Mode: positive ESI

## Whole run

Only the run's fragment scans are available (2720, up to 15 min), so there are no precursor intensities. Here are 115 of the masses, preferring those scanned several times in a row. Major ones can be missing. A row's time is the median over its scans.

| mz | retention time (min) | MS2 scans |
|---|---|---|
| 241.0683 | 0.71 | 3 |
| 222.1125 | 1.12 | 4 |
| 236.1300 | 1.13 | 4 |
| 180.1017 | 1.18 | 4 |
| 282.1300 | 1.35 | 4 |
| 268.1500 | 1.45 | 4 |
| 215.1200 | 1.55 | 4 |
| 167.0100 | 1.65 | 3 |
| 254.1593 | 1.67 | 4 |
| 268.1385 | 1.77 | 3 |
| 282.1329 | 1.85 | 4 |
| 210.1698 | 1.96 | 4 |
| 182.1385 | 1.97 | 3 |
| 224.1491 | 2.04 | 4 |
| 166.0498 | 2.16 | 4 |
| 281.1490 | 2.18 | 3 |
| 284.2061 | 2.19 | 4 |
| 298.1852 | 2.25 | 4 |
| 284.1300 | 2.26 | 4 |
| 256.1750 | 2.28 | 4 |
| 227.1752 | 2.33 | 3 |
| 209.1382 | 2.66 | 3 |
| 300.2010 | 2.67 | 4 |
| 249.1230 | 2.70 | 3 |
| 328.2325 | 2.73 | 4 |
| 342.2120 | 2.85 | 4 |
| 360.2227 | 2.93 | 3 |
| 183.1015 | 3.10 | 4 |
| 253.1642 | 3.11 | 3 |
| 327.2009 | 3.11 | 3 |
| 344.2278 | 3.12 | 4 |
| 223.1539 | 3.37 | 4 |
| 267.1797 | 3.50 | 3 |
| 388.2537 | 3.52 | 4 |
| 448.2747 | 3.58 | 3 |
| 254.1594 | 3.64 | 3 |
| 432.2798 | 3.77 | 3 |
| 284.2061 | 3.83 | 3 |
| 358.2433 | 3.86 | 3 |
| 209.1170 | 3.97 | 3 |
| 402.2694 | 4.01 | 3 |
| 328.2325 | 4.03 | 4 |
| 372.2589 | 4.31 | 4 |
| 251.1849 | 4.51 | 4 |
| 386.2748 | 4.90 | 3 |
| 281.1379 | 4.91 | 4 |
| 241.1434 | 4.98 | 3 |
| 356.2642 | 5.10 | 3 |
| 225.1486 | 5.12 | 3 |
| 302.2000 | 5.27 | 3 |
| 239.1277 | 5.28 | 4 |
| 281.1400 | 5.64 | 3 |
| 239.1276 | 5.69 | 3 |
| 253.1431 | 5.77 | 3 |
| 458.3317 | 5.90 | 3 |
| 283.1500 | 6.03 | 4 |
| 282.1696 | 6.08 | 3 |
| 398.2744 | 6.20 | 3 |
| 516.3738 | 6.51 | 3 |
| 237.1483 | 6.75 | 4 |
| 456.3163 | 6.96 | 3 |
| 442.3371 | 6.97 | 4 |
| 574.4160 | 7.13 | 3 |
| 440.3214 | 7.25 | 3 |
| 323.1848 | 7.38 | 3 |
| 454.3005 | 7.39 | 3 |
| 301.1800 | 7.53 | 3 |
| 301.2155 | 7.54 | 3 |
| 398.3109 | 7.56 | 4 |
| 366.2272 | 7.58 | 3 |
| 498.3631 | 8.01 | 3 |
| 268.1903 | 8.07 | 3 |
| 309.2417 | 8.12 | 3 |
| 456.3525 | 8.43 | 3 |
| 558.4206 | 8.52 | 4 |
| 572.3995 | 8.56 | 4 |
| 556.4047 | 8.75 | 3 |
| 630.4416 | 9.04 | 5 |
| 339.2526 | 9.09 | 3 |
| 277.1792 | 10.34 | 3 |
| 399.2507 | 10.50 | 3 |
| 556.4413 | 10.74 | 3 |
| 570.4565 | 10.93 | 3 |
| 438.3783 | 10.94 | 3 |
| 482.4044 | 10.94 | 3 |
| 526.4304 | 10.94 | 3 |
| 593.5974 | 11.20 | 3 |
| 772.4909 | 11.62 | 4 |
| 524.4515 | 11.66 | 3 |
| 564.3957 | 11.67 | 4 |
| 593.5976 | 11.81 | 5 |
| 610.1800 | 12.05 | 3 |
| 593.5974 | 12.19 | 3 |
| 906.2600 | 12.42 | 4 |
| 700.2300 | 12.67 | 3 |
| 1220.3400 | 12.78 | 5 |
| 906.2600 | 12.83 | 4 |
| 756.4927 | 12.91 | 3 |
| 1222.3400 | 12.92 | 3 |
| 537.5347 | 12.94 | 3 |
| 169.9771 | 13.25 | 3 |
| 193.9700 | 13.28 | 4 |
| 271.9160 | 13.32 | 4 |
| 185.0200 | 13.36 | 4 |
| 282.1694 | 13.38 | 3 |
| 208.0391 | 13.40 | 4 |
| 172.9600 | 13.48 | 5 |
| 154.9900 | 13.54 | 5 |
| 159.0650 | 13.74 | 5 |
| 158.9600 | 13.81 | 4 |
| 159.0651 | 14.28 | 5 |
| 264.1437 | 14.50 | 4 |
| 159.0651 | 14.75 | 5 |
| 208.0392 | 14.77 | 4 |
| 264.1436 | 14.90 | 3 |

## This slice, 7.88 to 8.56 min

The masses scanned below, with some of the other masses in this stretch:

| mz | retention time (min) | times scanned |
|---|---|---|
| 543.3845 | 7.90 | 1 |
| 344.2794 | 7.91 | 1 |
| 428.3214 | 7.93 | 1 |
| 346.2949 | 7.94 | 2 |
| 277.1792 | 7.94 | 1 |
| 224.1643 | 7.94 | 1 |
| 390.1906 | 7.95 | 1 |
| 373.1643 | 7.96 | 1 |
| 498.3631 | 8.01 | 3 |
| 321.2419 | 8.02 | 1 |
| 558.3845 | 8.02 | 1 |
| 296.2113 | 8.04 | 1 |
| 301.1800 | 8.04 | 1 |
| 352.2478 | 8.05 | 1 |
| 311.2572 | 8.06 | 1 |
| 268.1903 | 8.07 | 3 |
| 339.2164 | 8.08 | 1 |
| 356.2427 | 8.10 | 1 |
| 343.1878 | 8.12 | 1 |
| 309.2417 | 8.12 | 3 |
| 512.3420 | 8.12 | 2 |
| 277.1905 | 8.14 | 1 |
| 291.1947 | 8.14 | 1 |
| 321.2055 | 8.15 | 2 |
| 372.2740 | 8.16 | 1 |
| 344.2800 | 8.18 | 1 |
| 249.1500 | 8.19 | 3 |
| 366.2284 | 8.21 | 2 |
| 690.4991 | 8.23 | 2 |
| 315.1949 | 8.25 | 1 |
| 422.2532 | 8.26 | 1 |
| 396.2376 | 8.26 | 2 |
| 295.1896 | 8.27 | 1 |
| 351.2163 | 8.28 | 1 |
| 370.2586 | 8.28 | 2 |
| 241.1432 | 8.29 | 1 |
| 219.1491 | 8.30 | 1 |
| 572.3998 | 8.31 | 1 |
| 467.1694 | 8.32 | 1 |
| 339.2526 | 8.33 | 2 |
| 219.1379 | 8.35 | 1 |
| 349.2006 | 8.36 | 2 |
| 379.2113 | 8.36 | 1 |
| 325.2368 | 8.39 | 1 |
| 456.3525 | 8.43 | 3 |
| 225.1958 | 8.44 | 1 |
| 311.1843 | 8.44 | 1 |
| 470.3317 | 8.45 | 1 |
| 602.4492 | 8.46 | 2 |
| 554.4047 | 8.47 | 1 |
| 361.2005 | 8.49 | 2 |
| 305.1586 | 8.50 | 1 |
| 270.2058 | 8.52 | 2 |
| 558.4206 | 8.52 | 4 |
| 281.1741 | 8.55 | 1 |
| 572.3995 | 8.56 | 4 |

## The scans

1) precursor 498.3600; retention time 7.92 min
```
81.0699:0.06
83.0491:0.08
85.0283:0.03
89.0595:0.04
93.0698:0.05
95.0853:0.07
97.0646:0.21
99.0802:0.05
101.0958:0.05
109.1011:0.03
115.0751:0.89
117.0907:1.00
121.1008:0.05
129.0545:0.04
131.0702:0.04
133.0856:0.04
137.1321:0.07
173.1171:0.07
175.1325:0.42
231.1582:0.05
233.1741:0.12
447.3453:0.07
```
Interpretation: Level 4: C28H52NO4S+.
Peak assignments:
  81.0699 C6H9+
  83.0491 C5H7O+
  93.0698 C7H9+
  95.0853 C7H11+
  97.0646 C6H9O+
  99.0802 C6H11O+
  101.0958 C6H13O+
  115.0751 C6H11O2+
  117.0907 C6H13O2+
  129.0545 C6H9O3+
  137.1321 C10H17+
  173.1171 C9H17O3+
  175.1325 C9H19O3+
  231.1582 C12H23O4+
  233.1741 C12H25O4+
  447.3453 C28H47O4+

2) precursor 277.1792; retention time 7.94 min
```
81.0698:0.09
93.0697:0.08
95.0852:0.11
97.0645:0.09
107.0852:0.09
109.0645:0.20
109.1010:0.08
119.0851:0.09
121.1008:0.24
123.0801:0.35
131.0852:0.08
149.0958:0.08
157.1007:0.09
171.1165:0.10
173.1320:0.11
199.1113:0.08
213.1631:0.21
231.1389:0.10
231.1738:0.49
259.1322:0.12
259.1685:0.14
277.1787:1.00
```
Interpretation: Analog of pinusolidic acid (C=C1CCC2C(C)(C(=O)O)CCCC2(C)C1CCC1=CCOC1=O); mass difference -56.0262, -C3H4O. That gives C17H24O3 ([M+H]+). The formula is firmer than the structure.
Peak assignments:
  81.0698 C6H9+ loss of C11H16O3
  93.0697 C7H9+ loss of C10H16O3
  95.0852 C7H11+ loss of C10H14O3
  97.0645 C6H9O+ loss of C11H16O2
  107.0852 C8H11+ loss of C9H14O3
  109.0645 C7H9O+ loss of C10H16O2
  109.1010 C8H13+ loss of C9H12O3
  119.0851 C9H11+ loss of C8H14O3
  123.0801 C8H11O+ loss of C9H14O2
  131.0852 C10H11+ loss of C7H14O3
  149.0958 C10H13O+ loss of C7H12O2
  157.1007 C12H13+ loss of C5H12O3
  171.1165 C13H15+ loss of C4H10O3
  213.1631 C16H21+ loss of CH2O2 + H2O
  231.1738 C16H23O+ loss of CH2O2
  259.1685 C17H23O2+ loss of H2O
  277.1787 C17H25O3+ (precursor)

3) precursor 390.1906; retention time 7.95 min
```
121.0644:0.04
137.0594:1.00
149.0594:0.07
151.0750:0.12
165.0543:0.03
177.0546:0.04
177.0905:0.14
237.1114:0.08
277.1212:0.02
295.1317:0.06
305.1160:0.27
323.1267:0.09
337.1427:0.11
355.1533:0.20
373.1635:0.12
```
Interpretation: Putatively arctigenin (C21H24O6, [M+NH4]+): COc1cc(CC2C(=O)OCC2Cc2ccc(OC)c(OC)c2)ccc1O. Class: Furanoid lignans.
Peak assignments:
  121.0644 C8H9O+ methoxybenzyl
  137.0594 C8H9O2+
  149.0594 C9H9O2+
  151.0750 C9H11O2+
  165.0543 C9H9O3+
  177.0905 C11H13O2+
  237.1114 C13H17O4+ loss of C8H11NO2
  277.1212 C19H17O2+
  295.1317 C19H19O3+
  305.1160 C20H17O3+
  323.1267 C20H19O4+
  337.1427 C21H21O4+ loss of 2 H2O + NH3
  355.1533 C21H23O5+ loss of H2O + NH3
  373.1635 C21H25O6+ loss of NH3

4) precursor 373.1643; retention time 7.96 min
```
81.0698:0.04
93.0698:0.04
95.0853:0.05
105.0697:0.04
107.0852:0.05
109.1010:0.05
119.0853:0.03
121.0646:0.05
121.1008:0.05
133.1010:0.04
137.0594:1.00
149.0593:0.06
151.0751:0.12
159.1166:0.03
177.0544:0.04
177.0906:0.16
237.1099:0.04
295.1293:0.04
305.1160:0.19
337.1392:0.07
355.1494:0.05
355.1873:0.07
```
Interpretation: Elutes with scan 3, and the two masses fit one molecule, C21H24O6, as [M+NH4]+ there and [M+H]+ here. C21H24O6, [M+H]+: arctigenin or an isomer (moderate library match). COc1cc(CC2C(=O)OCC2Cc2ccc(OC)c(OC)c2)ccc1O. Compound class: Lignans, neolignans and related compounds > Furanoid lignans.
Peak assignments:
  121.0646 C8H9O+
  137.0594 C8H9O2+
  149.0593 C9H9O2+
  151.0751 C9H11O2+
  177.0544 C10H9O3+ loss of C11H16O3
  177.0906 C11H13O2+ loss of C10H12O4
  305.1160 C20H17O3+

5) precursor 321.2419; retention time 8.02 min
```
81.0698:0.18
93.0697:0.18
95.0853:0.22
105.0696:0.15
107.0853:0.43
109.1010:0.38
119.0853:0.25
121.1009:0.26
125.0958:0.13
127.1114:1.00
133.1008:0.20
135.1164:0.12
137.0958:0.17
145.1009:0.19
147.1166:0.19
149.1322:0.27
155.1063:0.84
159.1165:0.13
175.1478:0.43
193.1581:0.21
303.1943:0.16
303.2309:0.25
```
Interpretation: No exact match. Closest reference: FA 18:4 ([M+H]+ 277.2162), shifted by +44.0262 (+C2H4O). Likely C20H32O3, observed as [M+H]+. The scaffold is a hypothesis.
Peak assignments:
  81.0698 C6H9+
  93.0697 C7H9+
  95.0853 C7H11+
  105.0696 C8H9+
  107.0853 C8H11+
  109.1010 C8H13+
  119.0853 C9H11+
  125.0958 C8H13O+ loss of C12H20O2
  127.1114 C8H15O+ loss of C12H18O2
  135.1164 C10H15+ loss of C10H18O3
  137.0958 C9H13O+ loss of C11H20O2
  147.1166 C11H15+ loss of C9H18O3
  149.1322 C11H17+ loss of C9H16O3
  155.1063 C9H15O2+ loss of C11H18O
  175.1478 C13H19+ loss of C7H14O3
  193.1581 C13H21O+ loss of C7H12O2
  303.2309 C20H31O2+ loss of H2O

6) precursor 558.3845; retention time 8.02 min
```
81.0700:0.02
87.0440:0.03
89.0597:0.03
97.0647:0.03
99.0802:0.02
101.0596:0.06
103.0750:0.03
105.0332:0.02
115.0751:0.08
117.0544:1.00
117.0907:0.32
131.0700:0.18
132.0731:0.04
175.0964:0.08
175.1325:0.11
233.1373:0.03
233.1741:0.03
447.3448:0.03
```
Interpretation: Likely formula C26H52O11 ([M+NH4]+, ion C26H56NO11+).
Peak assignments:
  101.0596 C5H9O2+
  115.0751 C6H11O2+
  117.0544 C5H9O3+
  117.0907 C6H13O2+
  131.0700 C6H11O3+
  175.0964 C8H15O4+
  175.1325 C9H19O3+
Structure candidates for C26H52O11 [M+NH4]+, most likely first:
  CC(O)COC(C)COC(C)COC(C)COC(C)COC(C)COC(C)COC(C)COCC(=O)O (in silico), p=0.09
  CC(CO)OCC(C)OCC(C)OCC(C)OCC(C)OCC(C)OCC(C)OCC(C)OCC(=O)O (in silico), p=0.03
  other, p=0.88

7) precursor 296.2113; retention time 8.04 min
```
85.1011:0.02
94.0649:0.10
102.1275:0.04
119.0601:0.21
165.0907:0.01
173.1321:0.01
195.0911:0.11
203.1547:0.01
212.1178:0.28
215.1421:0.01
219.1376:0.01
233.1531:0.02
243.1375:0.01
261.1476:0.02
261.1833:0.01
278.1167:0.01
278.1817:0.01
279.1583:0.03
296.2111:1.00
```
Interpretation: Likely formula C19H25N3 ([M+H]+, ion C19H26N3+).
Peak assignments:
  85.1011 C6H13+
  94.0649 C6H8N+
  102.1275 C6H16N+ loss of C13H10N2
  119.0601 C7H7N2+ loss of C12H19N
  195.0911 C13H11N2+ loss of C6H15N
  212.1178 C13H14N3+ loss of C6H12
  296.2111 C19H26N3+ (precursor)

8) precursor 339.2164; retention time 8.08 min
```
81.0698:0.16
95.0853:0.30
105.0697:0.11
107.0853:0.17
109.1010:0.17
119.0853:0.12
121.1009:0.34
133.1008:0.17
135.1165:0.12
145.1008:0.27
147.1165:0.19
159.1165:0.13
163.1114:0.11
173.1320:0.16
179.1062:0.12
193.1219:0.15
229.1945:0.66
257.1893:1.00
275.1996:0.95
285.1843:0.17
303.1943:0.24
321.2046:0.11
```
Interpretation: Composition C19H31O5+; not identified further.
Peak assignments:
  81.0698 C6H9+
  95.0853 C7H11+
  105.0697 C8H9+
  107.0853 C8H11+
  109.1010 C8H13+
  119.0853 C9H11+
  135.1165 C10H15+
  147.1165 C11H15+ loss of C8H16O5
  163.1114 C11H15O+ loss of C8H16O4
  173.1320 C13H17+ loss of C6H14O5
  179.1062 C11H15O2+ loss of C8H16O3
  193.1219 C12H17O2+ loss of C7H14O3
  229.1945 C17H25+ loss of C2H6O5
  257.1893 C18H25O+
  275.1996 C18H27O2+ loss of CH2O2 + H2O
  285.1843 C19H25O2+ loss of 3 H2O
  303.1943 C19H27O3+ loss of 2 H2O
  321.2046 C19H29O4+ loss of H2O

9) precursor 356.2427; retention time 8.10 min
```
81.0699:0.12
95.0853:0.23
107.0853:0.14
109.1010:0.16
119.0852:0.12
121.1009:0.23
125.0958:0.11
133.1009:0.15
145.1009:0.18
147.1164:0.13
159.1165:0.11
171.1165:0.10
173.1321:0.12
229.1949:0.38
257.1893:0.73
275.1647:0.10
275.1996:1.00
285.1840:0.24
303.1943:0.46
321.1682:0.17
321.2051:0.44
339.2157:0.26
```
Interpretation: Composition C19H34NO5+; not identified further.
Peak assignments:
  81.0699 C6H9+
  95.0853 C7H11+
  107.0853 C8H11+
  109.1010 C8H13+
  119.0852 C9H11+
  125.0958 C8H13O+
  147.1164 C11H15+
  171.1165 C13H15+
  173.1321 C13H17+
  229.1949 C17H25+
  257.1893 C18H25O+
  275.1996 C18H27O2+
  285.1840 C19H25O2+
  303.1943 C19H27O3+ loss of 2 H2O + NH3
  321.2051 C19H29O4+ loss of H2O + NH3
  339.2157 C19H31O5+ loss of NH3

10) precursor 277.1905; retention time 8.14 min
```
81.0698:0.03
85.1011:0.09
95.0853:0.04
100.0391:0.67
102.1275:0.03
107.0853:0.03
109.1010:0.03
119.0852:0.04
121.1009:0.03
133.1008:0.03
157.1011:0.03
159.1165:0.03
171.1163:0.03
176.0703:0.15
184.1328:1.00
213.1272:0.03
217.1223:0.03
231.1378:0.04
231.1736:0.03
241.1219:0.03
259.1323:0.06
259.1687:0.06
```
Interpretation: Likely formula C16H24N2O2 ([M+H]+, ion C16H25N2O2+). Likely class: Benzene and substituted derivatives.
Peak assignments:
  85.1011 C6H13+ loss of C10H12N2O2
  95.0853 C7H11+ loss of C9H14N2O2
  100.0391 C4H6NO2+ loss of C12H19N
  176.0703 C10H10NO2+ loss of C6H15N
  184.1328 C10H18NO2+ loss of C6H7N
  231.1378 C15H19O2+ loss of CH6N2
Structure candidates for C16H24N2O2 [M+H]+, most likely first:
  N-hexyl-N'-phenylbutanediamide, CCCCCCNC(=O)CCC(=O)Nc1ccccc1, p=0.33
  other, p=0.67

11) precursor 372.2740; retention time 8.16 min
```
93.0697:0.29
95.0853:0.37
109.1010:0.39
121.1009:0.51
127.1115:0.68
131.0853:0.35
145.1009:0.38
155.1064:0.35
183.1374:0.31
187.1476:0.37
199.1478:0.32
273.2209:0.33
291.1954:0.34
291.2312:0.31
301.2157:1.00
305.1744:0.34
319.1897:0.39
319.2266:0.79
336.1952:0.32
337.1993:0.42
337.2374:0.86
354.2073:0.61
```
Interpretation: Likely formula C20H34O5 ([M+NH4]+, ion C20H38NO5+).
Peak assignments:
  93.0697 C7H9+
  95.0853 C7H11+
  109.1010 C8H13+
  127.1115 C8H15O+
  131.0853 C10H11+
  155.1064 C9H15O2+
  183.1374 C11H19O2+ loss of C9H19NO3
  187.1476 C14H19+
  199.1478 C15H19+
  273.2209 C19H29O+
  291.1954 C18H27O3+
  291.2312 C19H31O2+
  301.2157 C20H29O2+
  319.2266 C20H31O3+ loss of 2 H2O + NH3
  337.2374 C20H33O4+ loss of H2O + NH3
Structure candidates for C20H34O5 [M+NH4]+, most likely first:
  alprostadil, CCCCCC(O)C=CC1C(O)CC(=O)C1CCCCCCC(=O)O, p=0.14
  CC1CCC2(CO)C(C(=O)O)=CCCC2C1(C)CCC(CO)CCO, p=0.05
  Prostaglandin H1, CCCCCC(O)C=CC1C2CC(OO2)C1CCCCCCC(=O)O, p=0.04
  other, p=0.77

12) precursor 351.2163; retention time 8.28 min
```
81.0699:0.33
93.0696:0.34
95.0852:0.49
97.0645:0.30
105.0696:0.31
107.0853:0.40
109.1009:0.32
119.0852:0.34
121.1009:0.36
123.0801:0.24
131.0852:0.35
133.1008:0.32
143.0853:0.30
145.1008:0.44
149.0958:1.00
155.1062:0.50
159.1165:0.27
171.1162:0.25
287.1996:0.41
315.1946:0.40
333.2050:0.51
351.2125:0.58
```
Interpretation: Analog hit: 5-[2-(furan-3-yl)ethyl]-8a-(hydroxymethyl)-5,6-dimethyl-3,4,4a,6,7,8-hexahydronaphthalene-1-carboxylic acid | CC1CCC2(CO)C(C(=O)O)=CCCC2C1(C)CCc1ccoc1 | [M+H]+ | delta +18.0106 | +H2O. Ion formula C20H31O5+. The scaffold is a hypothesis.
Peak assignments:
  81.0699 C6H9+
  93.0696 C7H9+
  95.0852 C7H11+
  97.0645 C6H9O+
  105.0696 C8H9+
  107.0853 C8H11+
  109.1009 C8H13+
  119.0852 C9H11+
  123.0801 C8H11O+
  131.0852 C10H11+
  143.0853 C11H11+
  149.0958 C10H13O+
  287.1996 C19H27O2+ loss of CH2O2 + H2O
  315.1946 C20H27O3+ loss of 2 H2O
  333.2050 C20H29O4+ loss of H2O
  351.2125 C20H31O5+ (precursor)

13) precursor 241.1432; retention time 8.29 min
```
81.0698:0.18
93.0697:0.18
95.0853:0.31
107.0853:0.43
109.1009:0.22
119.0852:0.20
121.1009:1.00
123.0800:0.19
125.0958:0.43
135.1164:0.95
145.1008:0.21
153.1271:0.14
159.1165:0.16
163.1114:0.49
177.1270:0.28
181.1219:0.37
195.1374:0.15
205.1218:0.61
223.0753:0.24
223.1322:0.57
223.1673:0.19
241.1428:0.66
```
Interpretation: Likely formula C13H20O4 ([M+H]+, ion C13H21O4+).
Peak assignments:
  81.0698 C6H9+ loss of C7H12O4
  93.0697 C7H9+ loss of C6H12O4
  95.0853 C7H11+ loss of C6H10O4
  107.0853 C8H11+ loss of C5H10O4
  109.1009 C8H13+ loss of C5H8O4
  119.0852 C9H11+ loss of C4H10O4
  123.0800 C8H11O+ loss of C5H10O3
  125.0958 C8H13O+ loss of C5H8O3
  135.1164 C10H15+ loss of C3H6O4
  153.1271 C10H17O+ loss of C3H4O3
  163.1114 C11H15O+ loss of C2H6O3
  177.1270 C12H17O+ loss of CH2O2 + H2O
  181.1219 C11H17O2+ loss of C2H4O2
  195.1374 C12H19O2+ loss of CH2O2
  205.1218 C13H17O2+ loss of 2 H2O
  223.1322 C13H19O3+ loss of H2O
  241.1428 C13H21O4+ (precursor)

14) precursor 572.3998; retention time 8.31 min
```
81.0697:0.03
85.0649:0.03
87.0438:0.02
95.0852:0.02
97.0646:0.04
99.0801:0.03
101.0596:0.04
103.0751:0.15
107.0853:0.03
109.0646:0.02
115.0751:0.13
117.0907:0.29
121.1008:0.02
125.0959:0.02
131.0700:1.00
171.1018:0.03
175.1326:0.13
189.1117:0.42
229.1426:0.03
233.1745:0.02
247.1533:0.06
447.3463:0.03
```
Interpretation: Likely formula C27H54O11 ([M+NH4]+, ion C27H58NO11+). Likely class: Organooxygen compounds.
Peak assignments:
  97.0646 C6H9O+
  103.0751 C5H11O2+
  115.0751 C6H11O2+
  117.0907 C6H13O2+
  131.0700 C6H11O3+
  175.1326 C9H19O3+
  189.1117 C9H17O4+
  247.1533 C12H23O5+
Structure candidates for C27H54O11 [M+NH4]+, most likely first:
  CC(O)COC(C)COC(C)COC(C)COC(C)COC(C)COC(C)COC(C)COC(C)C(=O)O (in silico), p=0.21
  CC(O)COC(C)COC(C)COC(C)C(=O)OC(C)COC(C)COC(C)COC(C)COC(C)CO, p=0.06
  CC(O)COC(C)COC(C)COC(C)COC(C)COC(C)COC(C)COC(C)COCCC(=O)O, p=0.04
  other, p=0.69

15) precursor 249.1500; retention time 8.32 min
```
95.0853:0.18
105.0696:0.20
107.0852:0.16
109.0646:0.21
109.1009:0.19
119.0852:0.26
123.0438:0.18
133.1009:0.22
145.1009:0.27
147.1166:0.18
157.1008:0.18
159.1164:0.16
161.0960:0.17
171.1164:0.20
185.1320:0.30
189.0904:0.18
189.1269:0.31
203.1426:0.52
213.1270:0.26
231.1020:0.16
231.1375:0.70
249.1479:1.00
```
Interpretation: Composition C15H21O3+; not identified further. Likely class: Prenol lipids.
Peak assignments:
  95.0853 C7H11+ loss of C8H10O3
  105.0696 C8H9+ loss of C7H12O3
  107.0852 C8H11+ loss of C7H10O3
  109.0646 C7H9O+ loss of C8H12O2
  109.1009 C8H13+ loss of C7H8O3
  119.0852 C9H11+ loss of C6H10O3
  123.0438 C7H7O2+ loss of C8H14O
  147.1166 C11H15+ loss of C4H6O3
  157.1008 C12H13+ loss of C3H8O3
  161.0960 C11H13O+ loss of C4H8O2
  171.1164 C13H15+ loss of C2H6O3
  185.1320 C14H17+ loss of CH2O2 + H2O
  189.0904 C12H13O2+ loss of C3H8O
  189.1269 C13H17O+ loss of C2H4O2
  203.1426 C14H19O+ loss of CH2O2
  213.1270 C15H17O+ loss of 2 H2O
  231.1375 C15H19O2+ loss of H2O
  249.1479 C15H21O3+ (precursor)
Structure candidates for C15H20O3 [M+H]+, most likely first:
  Damsin, C=C1C(=O)OC2C1CCC(C)C1CCC(=O)C12C, p=0.09
  parthenolide, C=C1C(=O)OC2C1CCC(C)=CCCC1(C)OC21, p=0.08
  other, p=0.83

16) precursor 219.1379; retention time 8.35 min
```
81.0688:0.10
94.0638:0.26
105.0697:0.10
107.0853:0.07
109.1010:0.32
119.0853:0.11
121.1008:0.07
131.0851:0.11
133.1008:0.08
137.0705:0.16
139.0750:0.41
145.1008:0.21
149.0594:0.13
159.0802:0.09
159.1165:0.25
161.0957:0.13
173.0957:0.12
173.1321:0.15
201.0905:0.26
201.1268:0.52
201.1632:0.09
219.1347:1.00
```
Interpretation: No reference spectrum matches. Tentative formulas, best first: C14H19O2+, score 0.91. If C14H19O2+: peaks explained: 201.1268 C14H17O+, 173.1321 C13H17+, 173.0957 C12H13O+, 161.0957 C11H13O+, 159.0802 C11H11O+, 149.0594 C9H9O2+, 139.0750 C8H11O2+, 131.0851 C10H11+, 119.0853 C9H11+, 109.1010 C8H13+, 107.0853 C8H11+, 105.0697 C8H9+, 81.0688 C6H9+. Losses from the precursor: H2O to 201.1268, CH2O2 to 173.1321, C2H6O to 173.0957.

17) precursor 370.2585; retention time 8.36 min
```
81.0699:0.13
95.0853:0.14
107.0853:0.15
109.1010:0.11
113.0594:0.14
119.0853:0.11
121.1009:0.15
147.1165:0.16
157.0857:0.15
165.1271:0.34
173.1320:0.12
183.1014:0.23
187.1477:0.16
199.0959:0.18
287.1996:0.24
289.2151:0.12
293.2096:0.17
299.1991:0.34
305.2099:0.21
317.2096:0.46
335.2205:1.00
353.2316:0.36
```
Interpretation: Composition C20H36NO5+; not identified further.
Peak assignments:
  81.0699 C6H9+
  95.0853 C7H11+
  107.0853 C8H11+
  109.1010 C8H13+
  113.0594 C6H9O2+
  119.0853 C9H11+
  147.1165 C11H15+
  157.0857 C8H13O3+
  165.1271 C11H17O+
  173.1320 C13H17+
  183.1014 C10H15O3+ loss of C10H21NO2
  187.1477 C14H19+
  199.0959 C10H15O4+ loss of C10H21NO
  287.1996 C19H27O2+
  289.2151 C19H29O2+
  293.2096 C18H29O3+ loss of C2H7NO2
  299.1991 C20H27O2+
  305.2099 C19H29O3+
  317.2096 C20H29O3+ loss of 2 H2O + NH3
  335.2205 C20H31O4+ loss of H2O + NH3
  353.2316 C20H33O5+ loss of NH3

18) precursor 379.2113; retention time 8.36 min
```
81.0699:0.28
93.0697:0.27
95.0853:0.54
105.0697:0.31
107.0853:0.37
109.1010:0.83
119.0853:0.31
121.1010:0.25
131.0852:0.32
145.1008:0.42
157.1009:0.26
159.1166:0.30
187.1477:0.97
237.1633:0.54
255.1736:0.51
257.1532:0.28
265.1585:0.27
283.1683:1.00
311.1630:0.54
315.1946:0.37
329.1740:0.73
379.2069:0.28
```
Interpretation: Composition C21H31O6+; not identified further.
Peak assignments:
  81.0699 C6H9+
  93.0697 C7H9+
  95.0853 C7H11+
  105.0697 C8H9+
  107.0853 C8H11+
  109.1010 C8H13+
  119.0853 C9H11+
  131.0852 C10H11+
  157.1009 C12H13+
  187.1477 C14H19+ loss of C7H12O6
  237.1633 C18H21+
  255.1736 C18H23O+ loss of C3H8O5
  257.1532 C17H21O2+ loss of C4H10O4
  265.1585 C19H21O+
  283.1683 C19H23O2+
  311.1630 C20H23O3+
  315.1946 C20H27O3+ loss of CH2O2 + H2O
  329.1740 C20H25O4+
  379.2069 C21H31O6+ (precursor)

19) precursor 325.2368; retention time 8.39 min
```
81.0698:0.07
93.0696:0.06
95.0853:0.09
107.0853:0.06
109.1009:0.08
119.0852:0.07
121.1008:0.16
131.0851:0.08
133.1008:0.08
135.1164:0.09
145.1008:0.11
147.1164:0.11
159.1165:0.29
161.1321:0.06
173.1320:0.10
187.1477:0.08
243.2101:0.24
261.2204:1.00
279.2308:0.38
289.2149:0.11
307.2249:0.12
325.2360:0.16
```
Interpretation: Likely formula C19H32O4 ([M+H]+, ion C19H33O4+).
Peak assignments:
  81.0698 C6H9+
  93.0696 C7H9+
  95.0853 C7H11+
  107.0853 C8H11+
  109.1009 C8H13+
  119.0852 C9H11+
  131.0851 C10H11+
  135.1164 C10H15+ loss of C9H18O4
  147.1164 C11H15+ loss of C8H18O4
  161.1321 C12H17+ loss of C7H16O4
  173.1320 C13H17+
  243.2101 C18H27+
  261.2204 C18H29O+ loss of CH2O2 + H2O
  279.2308 C18H31O2+ loss of CH2O2
  289.2149 C19H29O2+ loss of 2 H2O
  325.2360 C19H33O4+ (precursor)

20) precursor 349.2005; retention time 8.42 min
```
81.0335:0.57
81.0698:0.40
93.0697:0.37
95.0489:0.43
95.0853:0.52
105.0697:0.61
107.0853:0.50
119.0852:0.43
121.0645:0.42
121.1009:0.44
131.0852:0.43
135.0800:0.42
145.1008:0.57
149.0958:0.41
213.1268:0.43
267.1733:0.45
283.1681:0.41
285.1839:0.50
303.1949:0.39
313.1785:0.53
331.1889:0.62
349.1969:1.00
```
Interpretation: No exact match. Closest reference: 5-[2-(furan-3-yl)ethyl]-8a-(hydroxymethyl)-5,6-dimethyl-3,4,4a,6,7,8-hexahydronaphthalene-1-carboxylic acid, CC1CCC2(CO)C(C(=O)O)=CCCC2C1(C)CCc1ccoc1 ([M+H]+ 333.2060), shifted by +15.9949 (+O). Likely C20H28O5, observed as [M+H]+. The formula is firmer than the structure.
Peak assignments:
  81.0335 C5H5O+
  81.0698 C6H9+
  93.0697 C7H9+
  95.0489 C6H7O+
  95.0853 C7H11+
  105.0697 C8H9+
  107.0853 C8H11+
  119.0852 C9H11+
  121.0645 C8H9O+
  131.0852 C10H11+
  135.0800 C9H11O+
  149.0958 C10H13O+
  267.1733 C19H23O+
  285.1839 C19H25O2+ loss of CH2O2 + H2O
  313.1785 C20H25O3+ loss of 2 H2O
  331.1889 C20H27O4+ loss of H2O
  349.1969 C20H29O5+ (precursor)

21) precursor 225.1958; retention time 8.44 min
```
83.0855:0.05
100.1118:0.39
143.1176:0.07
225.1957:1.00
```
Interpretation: C13H24N2O, seen as [M+H]+; assigned to Dicyclohexylurea, O=C(NC1CCCCC1)NC1CCCCC1. Likely class: Organic carbonic acids and derivatives.
Peak assignments:
  83.0855 C6H11+ loss of C7H14N2O
  100.1118 C6H14N+ loss of C7H11NO
  143.1176 C7H15N2O+ loss of C6H10
  225.1957 C13H25N2O+ (precursor)
Structure candidates for C13H24N2O [M+H]+, most likely first:
  Dicyclohexylurea, O=C(NC1CCCCC1)NC1CCCCC1, p=0.98
  other, p=0.02

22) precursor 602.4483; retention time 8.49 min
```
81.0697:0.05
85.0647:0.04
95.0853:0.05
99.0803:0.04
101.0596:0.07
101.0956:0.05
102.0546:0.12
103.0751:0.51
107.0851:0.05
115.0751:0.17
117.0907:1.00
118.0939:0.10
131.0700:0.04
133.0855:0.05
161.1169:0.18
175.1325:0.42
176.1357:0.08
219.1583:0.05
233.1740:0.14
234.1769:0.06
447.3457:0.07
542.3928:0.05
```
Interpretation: Likely formula C29H60O11 ([M+NH4]+, ion C29H64NO11+).
Peak assignments:
  81.0697 C6H9+
  85.0647 C5H9O+
  95.0853 C7H11+
  99.0803 C6H11O+
  101.0596 C5H9O2+
  101.0956 C6H13O+
  103.0751 C5H11O2+
  107.0851 C8H11+
  115.0751 C6H11O2+
  117.0907 C6H13O2+
  131.0700 C6H11O3+
  161.1169 C8H17O3+
  175.1325 C9H19O3+
  219.1583 C11H23O4+
  233.1740 C12H25O4+

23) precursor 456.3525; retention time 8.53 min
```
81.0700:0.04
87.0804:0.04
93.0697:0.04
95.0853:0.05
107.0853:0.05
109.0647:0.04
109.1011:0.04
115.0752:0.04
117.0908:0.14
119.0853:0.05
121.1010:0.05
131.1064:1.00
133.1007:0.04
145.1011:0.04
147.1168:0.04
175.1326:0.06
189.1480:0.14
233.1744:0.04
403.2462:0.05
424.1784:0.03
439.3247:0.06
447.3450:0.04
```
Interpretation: Likely formula C22H46O8 ([M+NH4]+, ion C22H50NO8+). Likely class: Organooxygen compounds.
Peak assignments:
  81.0700 C6H9+
  95.0853 C7H11+
  107.0853 C8H11+
  109.1011 C8H13+
  117.0908 C6H13O2+
  119.0853 C9H11+
  131.1064 C7H15O2+
  175.1326 C9H19O3+
  189.1480 C10H21O3+
  439.3247 C22H47O8+ loss of NH3
Structure candidates for C22H46O8 [M+NH4]+, most likely first:
  COCC(C)OCC(C)OCC(C)OCC(C)OCC(C)OCC(C)OCC(C)O, p=0.13
  COC(C)COC(C)COC(C)COC(C)COC(C)COC(C)COC(C)CO, p=0.07
  other, p=0.80

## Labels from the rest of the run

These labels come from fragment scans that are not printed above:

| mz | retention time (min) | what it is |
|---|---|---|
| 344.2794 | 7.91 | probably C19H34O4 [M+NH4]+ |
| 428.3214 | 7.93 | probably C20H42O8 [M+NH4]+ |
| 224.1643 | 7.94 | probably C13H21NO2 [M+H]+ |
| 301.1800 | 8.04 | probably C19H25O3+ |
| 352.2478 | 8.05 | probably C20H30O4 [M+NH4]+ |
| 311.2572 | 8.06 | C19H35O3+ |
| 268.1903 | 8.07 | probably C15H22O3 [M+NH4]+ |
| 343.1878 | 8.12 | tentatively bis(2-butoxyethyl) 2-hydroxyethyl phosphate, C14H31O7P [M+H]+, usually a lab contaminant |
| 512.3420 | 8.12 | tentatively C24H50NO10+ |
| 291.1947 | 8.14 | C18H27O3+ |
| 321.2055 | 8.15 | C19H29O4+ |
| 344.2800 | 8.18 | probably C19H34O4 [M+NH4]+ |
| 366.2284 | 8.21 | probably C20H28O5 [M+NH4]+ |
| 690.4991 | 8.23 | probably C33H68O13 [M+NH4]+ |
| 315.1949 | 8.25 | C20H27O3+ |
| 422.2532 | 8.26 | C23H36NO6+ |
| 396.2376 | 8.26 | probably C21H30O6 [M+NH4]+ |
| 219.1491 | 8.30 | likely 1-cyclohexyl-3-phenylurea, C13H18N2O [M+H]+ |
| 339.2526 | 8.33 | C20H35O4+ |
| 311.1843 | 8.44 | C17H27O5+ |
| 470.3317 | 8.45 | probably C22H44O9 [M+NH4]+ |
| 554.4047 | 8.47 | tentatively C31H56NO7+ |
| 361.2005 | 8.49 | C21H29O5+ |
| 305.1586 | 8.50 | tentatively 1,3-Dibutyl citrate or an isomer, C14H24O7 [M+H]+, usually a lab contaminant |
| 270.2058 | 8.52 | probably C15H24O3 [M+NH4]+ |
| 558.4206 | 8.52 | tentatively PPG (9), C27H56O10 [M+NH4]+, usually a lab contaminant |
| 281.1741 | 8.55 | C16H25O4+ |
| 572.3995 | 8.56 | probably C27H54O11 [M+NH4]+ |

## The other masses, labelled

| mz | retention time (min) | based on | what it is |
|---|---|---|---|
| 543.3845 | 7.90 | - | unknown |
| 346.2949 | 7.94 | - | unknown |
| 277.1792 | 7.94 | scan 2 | probably C17H24O3 [M+H]+ |
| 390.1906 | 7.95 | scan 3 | putatively arctigenin, C21H24O6 [M+NH4]+ |
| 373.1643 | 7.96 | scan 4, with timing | probably [M+H]+ of the molecule that gives 390.1906 (putatively arctigenin) |
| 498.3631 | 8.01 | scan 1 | C28H52NO4S+ |
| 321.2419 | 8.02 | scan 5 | probably C20H32O3 [M+H]+ |
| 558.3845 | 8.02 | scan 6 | probably C26H52O11 [M+NH4]+ |
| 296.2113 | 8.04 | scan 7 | probably C19H25N3 [M+H]+ |
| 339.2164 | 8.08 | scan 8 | C19H31O5+ |
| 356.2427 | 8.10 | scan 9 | C19H34NO5+ |
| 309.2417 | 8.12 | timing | probably [M+H-H2O]+ of the molecule that gives 344.2800 (C19H34O4) |
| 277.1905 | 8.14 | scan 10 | probably C16H24N2O2 [M+H]+ |
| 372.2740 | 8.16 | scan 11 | probably C20H34O5 [M+NH4]+ |
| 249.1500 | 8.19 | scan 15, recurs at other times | C15H21O3+ (perhaps background, or a peak's tail) |
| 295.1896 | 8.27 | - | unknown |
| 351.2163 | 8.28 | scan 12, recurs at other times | C20H31O5+ (perhaps background, or a peak's tail) |
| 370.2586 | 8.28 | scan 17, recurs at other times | C20H36NO5+ (perhaps background, or a peak's tail) |
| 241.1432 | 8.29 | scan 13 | probably C13H20O4 [M+H]+ |
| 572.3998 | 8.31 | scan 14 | probably C27H54O11 [M+NH4]+ |
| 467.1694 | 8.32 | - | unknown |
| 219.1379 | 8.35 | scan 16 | unknown |
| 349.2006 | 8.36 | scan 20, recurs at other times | probably C20H28O5 [M+H]+ (perhaps background, or a peak's tail) |
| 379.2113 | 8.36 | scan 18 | C21H31O6+ |
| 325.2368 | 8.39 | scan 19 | probably C19H32O4 [M+H]+ |
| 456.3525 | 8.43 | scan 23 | probably C22H46O8 [M+NH4]+ |
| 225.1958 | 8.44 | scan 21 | Dicyclohexylurea, C13H24N2O [M+H]+, usually a lab contaminant |
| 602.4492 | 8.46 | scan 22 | probably C29H60O11 [M+NH4]+ |

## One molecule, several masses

- At 7.95 min, 2 masses probably come from one molecule, putatively arctigenin (C21H24O6): 390.1906 [M+NH4]+ and 373.1643 [M+H]+.
- At 8.18 min, 2 masses probably come from one molecule, C19H34O4: 344.2800 [M+NH4]+ and 309.2417 [M+H-H2O]+.